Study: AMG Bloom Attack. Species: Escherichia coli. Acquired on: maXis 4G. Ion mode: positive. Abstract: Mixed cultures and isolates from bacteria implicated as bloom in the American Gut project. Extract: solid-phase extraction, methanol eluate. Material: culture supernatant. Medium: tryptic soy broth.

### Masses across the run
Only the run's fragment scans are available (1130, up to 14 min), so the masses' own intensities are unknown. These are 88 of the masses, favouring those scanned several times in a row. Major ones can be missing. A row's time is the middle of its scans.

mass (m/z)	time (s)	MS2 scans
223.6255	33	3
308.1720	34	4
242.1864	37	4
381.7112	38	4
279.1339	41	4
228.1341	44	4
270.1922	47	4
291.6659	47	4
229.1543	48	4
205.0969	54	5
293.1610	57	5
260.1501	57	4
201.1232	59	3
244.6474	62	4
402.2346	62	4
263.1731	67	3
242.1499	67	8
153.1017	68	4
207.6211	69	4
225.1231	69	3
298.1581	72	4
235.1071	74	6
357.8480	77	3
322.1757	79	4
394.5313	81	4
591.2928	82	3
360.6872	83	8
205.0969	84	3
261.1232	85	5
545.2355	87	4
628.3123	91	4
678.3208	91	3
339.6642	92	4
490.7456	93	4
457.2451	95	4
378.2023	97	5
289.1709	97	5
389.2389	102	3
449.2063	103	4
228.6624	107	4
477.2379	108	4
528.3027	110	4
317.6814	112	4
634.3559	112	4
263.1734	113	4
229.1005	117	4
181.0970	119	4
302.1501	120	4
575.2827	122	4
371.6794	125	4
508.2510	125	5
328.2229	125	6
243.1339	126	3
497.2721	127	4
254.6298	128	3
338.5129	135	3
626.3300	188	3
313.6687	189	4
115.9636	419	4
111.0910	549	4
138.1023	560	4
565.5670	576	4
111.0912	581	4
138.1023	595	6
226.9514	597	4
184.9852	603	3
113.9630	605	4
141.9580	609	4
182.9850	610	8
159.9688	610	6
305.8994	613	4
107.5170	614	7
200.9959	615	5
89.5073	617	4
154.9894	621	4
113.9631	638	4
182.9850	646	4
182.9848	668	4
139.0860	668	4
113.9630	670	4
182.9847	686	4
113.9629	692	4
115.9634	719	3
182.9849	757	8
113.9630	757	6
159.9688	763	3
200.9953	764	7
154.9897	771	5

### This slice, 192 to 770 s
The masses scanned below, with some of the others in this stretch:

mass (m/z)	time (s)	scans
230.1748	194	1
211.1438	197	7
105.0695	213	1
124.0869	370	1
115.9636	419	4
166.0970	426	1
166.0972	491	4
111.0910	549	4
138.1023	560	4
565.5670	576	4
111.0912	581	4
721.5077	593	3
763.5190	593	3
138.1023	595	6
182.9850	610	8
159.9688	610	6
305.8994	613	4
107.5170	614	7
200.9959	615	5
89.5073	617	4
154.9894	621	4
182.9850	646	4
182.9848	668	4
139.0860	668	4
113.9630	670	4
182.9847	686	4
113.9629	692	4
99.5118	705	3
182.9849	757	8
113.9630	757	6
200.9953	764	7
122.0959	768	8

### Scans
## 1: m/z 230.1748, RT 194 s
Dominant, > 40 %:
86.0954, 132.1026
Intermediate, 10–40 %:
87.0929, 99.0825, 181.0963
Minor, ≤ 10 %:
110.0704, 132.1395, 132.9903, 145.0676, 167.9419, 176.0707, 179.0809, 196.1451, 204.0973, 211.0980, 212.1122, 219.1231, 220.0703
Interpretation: Ion C12H24NO3+, likely [M+H]+ of C12H23NO3; structure open. Confidence 0.92. Class: Carboxylic acids and derivatives.
Assigned peaks:
  132.1395 = C7H18NO+ (C5H6O2 lost)
  132.1026 = C6H14NO2+ (C6H10O lost)
  86.0954 = C5H12N+

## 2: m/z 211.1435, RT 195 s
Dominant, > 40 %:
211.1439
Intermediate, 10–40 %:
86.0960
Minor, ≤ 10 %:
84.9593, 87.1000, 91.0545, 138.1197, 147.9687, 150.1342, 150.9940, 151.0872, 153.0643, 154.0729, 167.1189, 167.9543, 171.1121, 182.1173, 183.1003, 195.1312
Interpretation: Tentatively Cyclo(proline-leucine), CC(C)CC1NC(=O)C2CCCN2C1=O or a related isomer (C11H18N2O2, [M+H]+). This scan alone may not settle the call. Confidence 0.54.
Assigned peaks:
  211.1439 = precursor
  182.1173 = C10H16NO2+ (CH3N lost)
  171.1121 = C8H15N2O2+ (C3H4 lost)
  167.1189 = C9H15N2O+ (C2H4O lost)
  153.0643 = C7H9N2O2+ (C4H10 lost)
  151.0872 = C8H11N2O+ (C3H8O lost)
  91.0545 = C7H7+
  86.0960 = C5H12N+

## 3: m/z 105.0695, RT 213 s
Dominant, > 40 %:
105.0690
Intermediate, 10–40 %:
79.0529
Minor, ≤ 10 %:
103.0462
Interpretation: Ion formula C8H9+; adduct and structure open. Confidence 1.00.
Assigned peaks:
  105.0690 = precursor
  79.0529 = C6H7+ (C2H2 lost)

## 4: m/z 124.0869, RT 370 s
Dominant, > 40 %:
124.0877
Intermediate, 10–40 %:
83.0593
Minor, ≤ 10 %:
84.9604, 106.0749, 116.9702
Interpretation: Ion formula C6H10N3+; adduct and structure open. Confidence 0.96.
Assigned peaks:
  124.0877 = precursor
  83.0593 = C4H7N2+ (C2H3N lost)

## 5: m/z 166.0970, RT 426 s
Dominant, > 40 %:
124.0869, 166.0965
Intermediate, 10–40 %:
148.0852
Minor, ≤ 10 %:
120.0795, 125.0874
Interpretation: Ion C8H12N3O+, likely [M+H]+ of C8H11N3O; structure open. Confidence 0.98.
Assigned peaks:
  166.0965 = precursor
  148.0852 = C8H10N3+ (H2O lost)
  124.0869 = C6H10N3+ (C2H2O lost)

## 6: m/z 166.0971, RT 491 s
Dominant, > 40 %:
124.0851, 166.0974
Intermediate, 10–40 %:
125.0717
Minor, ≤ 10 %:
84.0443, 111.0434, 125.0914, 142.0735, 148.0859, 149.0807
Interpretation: Ion C8H12N3O+, likely [M+H]+ of C8H11N3O; structure open. Confidence 0.97. Class: Organonitrogen compounds.
Assigned peaks:
  166.0974 = precursor
  148.0859 = C8H10N3+ (H2O lost)
  125.0717 = C6H9N2O+ (C2H3N lost)
  124.0851 = C6H10N3+ (C2H2O lost)
  84.0443 = C4H6NO+ (C4H6N2 lost)
Structure candidates for C8H11N3O [M+H]+, most likely first:
  N-(4,6-dimethylpyrimidin-2-yl)acetamide, CC(=O)Nc1nc(C)cc(C)n1: 0.05
  N-(2,5-dimethylpyrimidin-4-yl)acetamide, CC(=O)Nc1nc(C)ncc1C (in silico): 0.05
  something else: 0.90

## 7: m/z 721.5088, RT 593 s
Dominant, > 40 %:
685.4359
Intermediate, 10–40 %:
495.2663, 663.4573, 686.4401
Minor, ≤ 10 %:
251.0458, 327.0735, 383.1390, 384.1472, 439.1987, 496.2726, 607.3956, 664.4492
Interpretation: Best ion formula, uncertain: C44H70N2O4P+. Another ion of the same compound would help confirm this. Much of the strong signal is not assigned to this ion.

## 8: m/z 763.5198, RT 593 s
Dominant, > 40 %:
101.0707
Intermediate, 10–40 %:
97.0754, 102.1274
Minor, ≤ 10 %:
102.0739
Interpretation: By mass alone: 102.1274 C6H16N+, 101.0707 C4H9N2O+. Formula: undetermined. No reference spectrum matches.

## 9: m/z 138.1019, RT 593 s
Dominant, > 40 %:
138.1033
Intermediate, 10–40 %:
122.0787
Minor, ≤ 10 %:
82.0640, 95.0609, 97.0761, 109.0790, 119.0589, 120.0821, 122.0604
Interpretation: Ion formula C7H12N3+; adduct and structure open.

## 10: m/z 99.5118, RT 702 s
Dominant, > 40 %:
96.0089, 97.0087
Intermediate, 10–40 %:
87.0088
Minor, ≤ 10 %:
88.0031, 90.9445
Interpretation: Formula: undetermined. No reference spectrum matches.

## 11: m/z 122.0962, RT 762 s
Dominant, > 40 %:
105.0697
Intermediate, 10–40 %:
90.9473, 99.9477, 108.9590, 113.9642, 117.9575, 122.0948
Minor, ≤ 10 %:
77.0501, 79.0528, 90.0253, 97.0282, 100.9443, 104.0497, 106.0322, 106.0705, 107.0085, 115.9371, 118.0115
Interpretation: Ion formula C8H12N+; adduct and structure open. Confidence 0.98.
Assigned peaks:
  122.0948 = precursor
  105.0697 = C8H9+ (NH3 lost)
  79.0528 = C6H7+ (C2H5N lost)

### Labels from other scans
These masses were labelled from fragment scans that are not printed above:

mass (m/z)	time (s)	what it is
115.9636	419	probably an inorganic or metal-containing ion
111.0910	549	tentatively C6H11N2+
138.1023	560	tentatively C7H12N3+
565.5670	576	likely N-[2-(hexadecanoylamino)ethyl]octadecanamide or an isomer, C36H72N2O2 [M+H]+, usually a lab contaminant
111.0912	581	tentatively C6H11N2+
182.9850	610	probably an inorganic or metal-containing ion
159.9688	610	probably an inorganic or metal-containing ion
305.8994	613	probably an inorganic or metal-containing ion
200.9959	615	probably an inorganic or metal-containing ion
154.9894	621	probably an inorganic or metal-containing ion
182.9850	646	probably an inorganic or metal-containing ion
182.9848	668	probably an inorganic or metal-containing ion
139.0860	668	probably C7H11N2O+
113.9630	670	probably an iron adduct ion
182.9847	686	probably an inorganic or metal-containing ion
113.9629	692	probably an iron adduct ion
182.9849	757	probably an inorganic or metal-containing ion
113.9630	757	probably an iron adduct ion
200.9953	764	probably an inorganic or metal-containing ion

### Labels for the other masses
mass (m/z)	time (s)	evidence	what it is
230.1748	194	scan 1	probably C12H23NO3 [M+H]+
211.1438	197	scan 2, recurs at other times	tentatively Cyclo(proline-leucine) or an isomer, C11H18N2O2 [M+H]+ (perhaps background, or a peak's tail)
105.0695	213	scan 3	C8H9+
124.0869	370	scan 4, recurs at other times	C6H10N3+ (perhaps background, or a peak's tail)
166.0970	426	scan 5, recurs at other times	probably C8H11N3O [M+H]+ (perhaps background, or a peak's tail)
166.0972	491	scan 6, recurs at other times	probably C8H11N3O [M+H]+ (perhaps background, or a peak's tail)
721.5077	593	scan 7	tentatively C44H70N2O4P+ (the spectrum may be mixed)
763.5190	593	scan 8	unknown
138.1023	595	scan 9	probably C7H12N3+
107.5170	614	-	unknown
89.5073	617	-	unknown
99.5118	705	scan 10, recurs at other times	unknown (perhaps background, or a peak's tail)
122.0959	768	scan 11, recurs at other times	C8H12N+ (perhaps background, or a peak's tail)